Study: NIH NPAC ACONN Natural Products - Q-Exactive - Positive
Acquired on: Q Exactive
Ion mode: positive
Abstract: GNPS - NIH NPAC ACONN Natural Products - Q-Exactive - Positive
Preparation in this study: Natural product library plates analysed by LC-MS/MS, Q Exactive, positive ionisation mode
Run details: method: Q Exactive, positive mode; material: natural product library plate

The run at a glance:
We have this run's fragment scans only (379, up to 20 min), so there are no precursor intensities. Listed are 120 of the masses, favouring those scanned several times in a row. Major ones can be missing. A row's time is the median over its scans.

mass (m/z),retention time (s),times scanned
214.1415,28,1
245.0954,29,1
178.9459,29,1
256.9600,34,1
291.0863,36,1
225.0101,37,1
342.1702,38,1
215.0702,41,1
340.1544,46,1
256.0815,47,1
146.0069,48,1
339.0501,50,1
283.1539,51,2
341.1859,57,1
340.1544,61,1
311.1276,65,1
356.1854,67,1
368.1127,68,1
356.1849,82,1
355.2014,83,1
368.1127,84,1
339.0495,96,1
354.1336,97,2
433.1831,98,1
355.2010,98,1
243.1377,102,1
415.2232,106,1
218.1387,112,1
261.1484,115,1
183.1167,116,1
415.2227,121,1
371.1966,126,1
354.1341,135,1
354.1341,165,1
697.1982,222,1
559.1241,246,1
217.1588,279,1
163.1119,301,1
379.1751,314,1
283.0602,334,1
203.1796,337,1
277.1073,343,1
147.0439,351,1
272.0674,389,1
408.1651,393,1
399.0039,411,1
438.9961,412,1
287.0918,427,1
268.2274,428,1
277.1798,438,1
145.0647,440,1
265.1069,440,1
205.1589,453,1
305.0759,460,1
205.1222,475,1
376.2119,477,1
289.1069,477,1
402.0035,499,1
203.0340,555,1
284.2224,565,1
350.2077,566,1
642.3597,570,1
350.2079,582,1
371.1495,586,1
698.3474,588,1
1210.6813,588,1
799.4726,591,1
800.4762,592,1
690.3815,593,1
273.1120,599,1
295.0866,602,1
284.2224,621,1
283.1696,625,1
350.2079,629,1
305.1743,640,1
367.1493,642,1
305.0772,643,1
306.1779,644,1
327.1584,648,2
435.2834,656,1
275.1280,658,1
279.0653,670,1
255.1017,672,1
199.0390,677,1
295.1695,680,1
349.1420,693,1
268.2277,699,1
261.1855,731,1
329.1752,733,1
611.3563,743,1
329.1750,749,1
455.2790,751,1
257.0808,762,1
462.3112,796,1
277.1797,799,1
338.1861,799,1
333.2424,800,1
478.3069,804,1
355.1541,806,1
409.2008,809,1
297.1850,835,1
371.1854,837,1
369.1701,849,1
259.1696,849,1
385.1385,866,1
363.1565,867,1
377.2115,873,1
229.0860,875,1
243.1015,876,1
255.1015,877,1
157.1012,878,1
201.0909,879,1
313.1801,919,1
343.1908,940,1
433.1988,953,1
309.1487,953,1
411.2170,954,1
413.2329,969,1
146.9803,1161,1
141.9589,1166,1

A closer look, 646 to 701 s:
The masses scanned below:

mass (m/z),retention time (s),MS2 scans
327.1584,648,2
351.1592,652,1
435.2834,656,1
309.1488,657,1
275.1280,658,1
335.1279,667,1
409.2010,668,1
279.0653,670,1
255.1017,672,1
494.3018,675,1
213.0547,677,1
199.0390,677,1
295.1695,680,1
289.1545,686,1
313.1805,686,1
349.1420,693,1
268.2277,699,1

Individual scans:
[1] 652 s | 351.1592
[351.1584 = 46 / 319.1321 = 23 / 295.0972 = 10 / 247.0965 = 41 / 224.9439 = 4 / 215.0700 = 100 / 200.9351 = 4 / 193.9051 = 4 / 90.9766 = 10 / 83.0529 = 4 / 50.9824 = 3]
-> Ion formula C22H23O4+; adduct and structure open.
Annotated peaks:
  215.0700 C13H11O3+ loss of C9H12O
  247.0965 C14H15O4+ loss of C8H8
  295.0972 C18H15O4+ loss of C4H8
  319.1321 C21H19O3+ loss of CH4O
  351.1584 C22H23O4+ precursor

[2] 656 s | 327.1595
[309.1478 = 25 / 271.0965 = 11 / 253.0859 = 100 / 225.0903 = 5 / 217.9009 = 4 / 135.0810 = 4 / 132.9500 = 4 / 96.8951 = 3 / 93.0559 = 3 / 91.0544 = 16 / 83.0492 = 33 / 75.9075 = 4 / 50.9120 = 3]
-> Ion formula C20H23O4+; adduct and structure open.
Annotated peaks:
  83.0492 C5H7O+
  91.0544 C7H7+
  225.0903 C15H13O2+ loss of C5H10O2
  253.0859 C16H13O3+ loss of C4H10O
  271.0965 C16H15O4+ loss of C4H8
  309.1478 C20H21O3+ loss of H2O

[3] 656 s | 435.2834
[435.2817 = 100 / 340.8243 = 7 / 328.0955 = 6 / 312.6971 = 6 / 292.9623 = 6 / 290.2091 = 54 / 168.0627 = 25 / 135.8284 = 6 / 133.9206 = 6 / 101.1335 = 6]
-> Tentative composition C22H40N2NaO5+.
Annotated peaks:
  168.0627 C6H11NNaO3+
  290.2091 C16H29NNaO2+ loss of C6H11NO3
  435.2817 C22H40N2NaO5+ precursor

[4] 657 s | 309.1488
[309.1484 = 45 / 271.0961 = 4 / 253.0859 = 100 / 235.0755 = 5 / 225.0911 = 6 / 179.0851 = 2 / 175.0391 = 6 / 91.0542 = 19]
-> Tentative composition C20H21O3+.
Annotated peaks:
  91.0542 C7H7+
  175.0391 C10H7O3+ loss of C10H14
  225.0911 C15H13O2+ loss of C5H8O
  235.0755 C16H11O2+ loss of C4H10O
  253.0859 C16H13O3+ loss of C4H8
  309.1484 C20H21O3+ precursor

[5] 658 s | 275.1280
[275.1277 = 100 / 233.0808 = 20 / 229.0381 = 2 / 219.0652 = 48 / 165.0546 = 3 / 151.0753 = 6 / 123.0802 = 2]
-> Ion formula C16H19O4+; adduct and structure open.
Annotated peaks:
  123.0802 C8H11O+ loss of C8H8O3
  151.0753 C9H11O2+ loss of C7H8O2
  165.0546 C9H9O3+ loss of C7H10O
  219.0652 C12H11O4+ loss of C4H8
  233.0808 C13H13O4+ loss of C3H6
  275.1277 C16H19O4+ precursor

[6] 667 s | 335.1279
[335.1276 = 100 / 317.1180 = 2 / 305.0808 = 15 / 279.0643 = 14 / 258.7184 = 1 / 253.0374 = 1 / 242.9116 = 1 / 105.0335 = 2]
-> Ion formula C21H19O4+; adduct and structure open.
Annotated peaks:
  105.0335 C7H5O+
  279.0643 C17H11O4+ loss of C4H8
  305.0808 C19H13O4+ loss of C2H6
  317.1180 C21H17O3+ loss of H2O
  335.1276 C21H19O4+ precursor

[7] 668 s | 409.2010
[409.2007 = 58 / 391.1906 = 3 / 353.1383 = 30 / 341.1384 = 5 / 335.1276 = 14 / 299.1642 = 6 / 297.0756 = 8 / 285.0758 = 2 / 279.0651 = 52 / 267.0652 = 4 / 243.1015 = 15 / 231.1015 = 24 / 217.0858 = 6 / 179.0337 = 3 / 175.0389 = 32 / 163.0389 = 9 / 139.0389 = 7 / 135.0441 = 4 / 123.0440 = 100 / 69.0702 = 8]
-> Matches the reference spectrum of 3-(2,4-dihydroxyphenyl)-7-hydroxy-6,8-bis(3-methylbut-2-enyl)-2,3-dihydrochromen-4-one. Formula C25H28O5, ion [M+H]+, structure CC(C)=CCc1cc2c(c(CC=C(C)C)c1O)OCC(c1ccc(O)cc1O)C2=O.
Annotated peaks:
  69.0702 C5H9+ (piece *CC=C(C)C)
  123.0440 C7H7O2+
  135.0441 C8H7O2+
  139.0389 C7H7O3+
  163.0389 C9H7O3+
  175.0389 C10H7O3+
  179.0337 C9H7O4+
  217.0858 C13H13O3+ loss of C12H16O2
  231.1015 C14H15O3+ loss of C11H14O2
  243.1015 C15H15O3+ loss of C10H14O2
  267.0652 C16H11O4+ loss of C9H18O
  279.0651 C17H11O4+ loss of C8H18O
  285.0758 C16H13O5+ loss of C9H16
  297.0756 C17H13O5+ loss of C8H16
  299.1642 C19H23O3+ (piece *C1COc2c(cc(CC=C(C)C)c(O)c2CC=C(C)C)C1=O)
  335.1276 C21H19O4+ loss of C4H10O
  341.1384 C20H21O5+ loss of C5H8
  353.1383 C21H21O5+ loss of C4H8
  391.1906 C25H27O4+ loss of H2O
  409.2007 C25H29O5+ precursor

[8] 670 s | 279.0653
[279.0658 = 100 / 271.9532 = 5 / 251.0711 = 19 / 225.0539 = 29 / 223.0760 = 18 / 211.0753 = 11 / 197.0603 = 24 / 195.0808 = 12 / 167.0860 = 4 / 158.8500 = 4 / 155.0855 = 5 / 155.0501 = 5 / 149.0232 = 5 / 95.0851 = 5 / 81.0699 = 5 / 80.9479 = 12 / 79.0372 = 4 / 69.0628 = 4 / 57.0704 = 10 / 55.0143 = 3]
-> Tentative composition C17H11O4+.
Annotated peaks:
  149.0232 C8H5O3+ loss of C9H6O
  155.0501 C11H7O+ loss of C6H4O3
  195.0808 C14H11O+ loss of C3O3
  197.0603 C13H9O2+ loss of C4H2O2
  223.0760 C15H11O2+ loss of C2O2
  225.0539 C14H9O3+ loss of C3H2O
  251.0711 C16H11O3+ loss of CO
  279.0658 C17H11O4+ precursor

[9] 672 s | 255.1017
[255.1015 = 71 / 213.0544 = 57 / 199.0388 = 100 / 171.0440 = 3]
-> [M+H]+ of C16H14O3, probably 3-(alpha,alpha-dimethylallyl)psoralen, C=CC(C)(C)c1cc2cc3ccoc3cc2oc1=O.
Ranked candidates for C16H14O3 [M+H]+:
  3-(alpha,alpha-dimethylallyl)psoralen, C=CC(C)(C)c1cc2cc3ccoc3cc2oc1=O: 74%
  something else: 26%
Annotated peaks:
  199.0388 C12H7O3+ loss of C4H8
  213.0544 C13H9O3+ loss of C3H6
  255.1015 C16H15O3+ precursor

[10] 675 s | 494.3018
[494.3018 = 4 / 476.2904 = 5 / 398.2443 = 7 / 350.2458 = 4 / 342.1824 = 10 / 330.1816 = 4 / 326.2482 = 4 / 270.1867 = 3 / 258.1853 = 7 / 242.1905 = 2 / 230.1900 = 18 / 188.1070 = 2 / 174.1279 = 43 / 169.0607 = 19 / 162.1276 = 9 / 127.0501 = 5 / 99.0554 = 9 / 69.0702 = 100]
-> [M+H]+ of C29H39N3O4; a weak lead is C=CC(C)(C)C(=O)Nc1c(CC=C(C)C)cc(CC=C(C)C)cc1C(=O)CC1NC(=O)C(C)NC1=O or something close to it.
Annotated peaks:
  69.0702 C5H9+
  99.0554 C4H7N2O+
  127.0501 C5H7N2O2+
  162.1276 C11H16N+
  169.0607 C7H9N2O3+
  174.1279 C12H16N+
  230.1900 C16H24N+
  258.1853 C17H24NO+
  330.1816 C18H24N3O3+ loss of C11H16O
  398.2443 C23H32N3O3+ loss of C6H8O
  476.2904 C29H38N3O3+ loss of H2O
  494.3018 C29H40N3O4+ precursor

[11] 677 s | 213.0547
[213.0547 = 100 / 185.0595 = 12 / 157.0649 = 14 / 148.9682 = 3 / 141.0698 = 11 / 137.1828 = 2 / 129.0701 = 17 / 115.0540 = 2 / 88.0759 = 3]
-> Ion formula C13H9O3+; adduct and structure open.
Ranked candidates for C13H8O3 [M+H]+:
  pyrano[2,3-g][1]benzoxepin-2-one, O=c1ccc2ccc3c(c2o1)C=CC=CO3: 17%
  something else: 83%
Annotated peaks:
  115.0540 C9H7+ loss of C4H2O3
  129.0701 C10H9+ loss of C3O3
  141.0698 C11H9+ loss of C2O3
  157.0649 C11H9O+ loss of C2O2
  185.0595 C12H9O2+ loss of CO
  213.0547 C13H9O3+ precursor

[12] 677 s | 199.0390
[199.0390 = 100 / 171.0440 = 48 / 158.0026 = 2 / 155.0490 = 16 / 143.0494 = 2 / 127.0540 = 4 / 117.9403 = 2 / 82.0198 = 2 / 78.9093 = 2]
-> Tentatively 1,8-Naphthalic anhydride, O=C1OC(=O)c2cccc3cccc1c23 (C12H6O3, [M+H]+).
Ranked candidates for C12H6O3 [M+H]+:
  1,8-Naphthalic anhydride, O=C1OC(=O)c2cccc3cccc1c23: 63%
  O=c1oc(=O)c2cccc3ccc1cc32: 4%
  O=c1oc(=O)c2cccc3c1cccc23: 3%
  something else: 30%
Annotated peaks:
  127.0540 C10H7+ loss of C2O3
  143.0494 C10H7O+ loss of C2O2
  155.0490 C11H7O+ loss of CO2
  171.0440 C11H7O2+ loss of CO
  199.0390 C12H7O3+ precursor

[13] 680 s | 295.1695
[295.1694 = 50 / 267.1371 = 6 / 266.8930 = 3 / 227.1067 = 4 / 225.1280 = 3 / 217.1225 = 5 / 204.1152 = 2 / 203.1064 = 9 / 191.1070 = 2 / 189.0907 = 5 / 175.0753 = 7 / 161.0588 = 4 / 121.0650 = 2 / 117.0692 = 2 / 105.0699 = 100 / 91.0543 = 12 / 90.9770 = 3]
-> Ion formula C20H23O2+; adduct and structure open.
Annotated peaks:
  91.0543 C7H7+
  105.0699 C8H9+ loss of C12H14O2
  161.0588 C10H9O2+ loss of C10H14
  175.0753 C11H11O2+ loss of C9H12
  189.0907 C12H13O2+ loss of C8H10
  203.1064 C13H15O2+ loss of C7H8
  217.1225 C14H17O2+ loss of C6H6
  227.1067 C15H15O2+ loss of C5H8
  267.1371 C18H19O2+ loss of C2H4
  295.1694 C20H23O2+ precursor

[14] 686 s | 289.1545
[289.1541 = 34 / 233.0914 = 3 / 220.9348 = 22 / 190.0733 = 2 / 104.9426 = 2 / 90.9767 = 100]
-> Tentative composition C12H27NaO4P+. Much of the strong signal is not assigned to this ion.

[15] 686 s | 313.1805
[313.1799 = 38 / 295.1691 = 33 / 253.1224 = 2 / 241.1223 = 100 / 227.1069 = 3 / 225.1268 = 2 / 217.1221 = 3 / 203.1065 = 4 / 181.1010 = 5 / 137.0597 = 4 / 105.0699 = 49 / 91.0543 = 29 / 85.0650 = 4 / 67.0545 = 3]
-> Ion formula C20H25O3+; adduct and structure open. Likely class: Stilbenes.
Annotated peaks:
  91.0543 C7H7+
  105.0699 C8H9+
  137.0597 C8H9O2+ loss of C12H16O
  181.1010 C14H13+ loss of C6H12O3
  203.1065 C13H15O2+ loss of C7H10O
  241.1223 C16H17O2+ loss of C4H8O
  295.1691 C20H23O2+ loss of H2O
  313.1799 C20H25O3+ precursor

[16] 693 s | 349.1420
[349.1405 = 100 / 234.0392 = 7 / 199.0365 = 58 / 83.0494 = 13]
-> Tentative composition C20H22NaO4+.
Ranked candidates for C20H22O4 [M+Na]+:
  Dentatin, C=CC(C)(C)c1c2c(c(OC)c3ccc(=O)oc13)C=CC(C)(C)O2: 35%
  something else: 65%
Annotated peaks:
  83.0494 C5H7O+
  199.0365 C10H8NaO3+ loss of C10H14O
  349.1405 C20H22NaO4+ precursor

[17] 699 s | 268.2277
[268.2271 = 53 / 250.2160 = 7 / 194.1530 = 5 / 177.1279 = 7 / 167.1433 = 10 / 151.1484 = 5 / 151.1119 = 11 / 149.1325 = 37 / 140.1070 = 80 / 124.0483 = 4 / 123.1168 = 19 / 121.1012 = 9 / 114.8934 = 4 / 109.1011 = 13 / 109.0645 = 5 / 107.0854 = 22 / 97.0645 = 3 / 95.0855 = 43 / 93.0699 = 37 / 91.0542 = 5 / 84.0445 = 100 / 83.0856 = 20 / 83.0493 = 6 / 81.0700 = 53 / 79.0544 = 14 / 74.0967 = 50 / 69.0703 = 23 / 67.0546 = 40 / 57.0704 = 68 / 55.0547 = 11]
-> Ion formula C16H30NO2+; adduct and structure open.
Annotated peaks:
  55.0547 C4H7+
  57.0704 C4H9+
  67.0546 C5H7+
  69.0703 C5H9+ loss of C11H21NO2
  74.0967 C4H12N+ loss of C12H18O2
  79.0544 C6H7+ loss of C10H23NO2
  81.0700 C6H9+ loss of C10H21NO2
  83.0493 C5H7O+ loss of C11H23NO
  83.0856 C6H11+ loss of C10H19NO2
  84.0445 C4H6NO+ loss of C12H24O
  91.0542 C7H7+
  93.0699 C7H9+ loss of C9H21NO2
  95.0855 C7H11+ loss of C9H19NO2
  107.0854 C8H11+ loss of C8H19NO2
  109.0645 C7H9O+ loss of C9H21NO
  109.1011 C8H13+ loss of C8H17NO2
  121.1012 C9H13+ loss of C7H17NO2
  123.1168 C9H15+ loss of C7H15NO2
  140.1070 C8H14NO+ loss of C8H16O
  149.1325 C11H17+ loss of C5H13NO2
  151.1119 C10H15O+ loss of C6H15NO
  151.1484 C11H19+ loss of C5H11NO2
  167.1433 C11H19O+ loss of C5H11NO
  194.1530 C12H20NO+ loss of C4H10O
  250.2160 C16H28NO+ loss of H2O
  268.2271 C16H30NO2+ precursor

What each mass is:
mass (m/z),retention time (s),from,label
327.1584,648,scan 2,C20H23O4+
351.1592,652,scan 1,C22H23O4+
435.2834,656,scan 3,tentatively C22H40N2NaO5+
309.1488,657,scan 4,tentatively C20H21O3+
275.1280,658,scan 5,C16H19O4+
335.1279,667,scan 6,C21H19O4+
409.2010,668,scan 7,"putatively 3-(2,4-dihydroxyphenyl)-7-hydroxy-6,8-bis(3-methylbut-2-enyl)-2,3-dihydrochromen-4-one, C25H28O5 [M+H]+"
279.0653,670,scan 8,tentatively C17H11O4+
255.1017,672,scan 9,"likely 3-(alpha,alpha-dimethylallyl)psoralen, C16H14O3 [M+H]+"
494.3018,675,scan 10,"tentatively C=CC(C)(C)C(=O)Nc1c(CC=C(C)C)cc(CC=C(C)C)cc1C(=O)CC1NC(=O)C(C)NC1=O or an isomer, C29H39N3O4 [M+H]+"
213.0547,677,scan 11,C13H9O3+
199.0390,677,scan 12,"tentatively 1,8-Naphthalic anhydride, C12H6O3 [M+H]+"
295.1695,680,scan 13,C20H23O2+
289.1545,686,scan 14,tentatively C12H27NaO4P+ (the spectrum may be mixed)
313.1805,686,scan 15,C20H25O3+
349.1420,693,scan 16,tentatively C20H22NaO4+
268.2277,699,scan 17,C16H30NO2+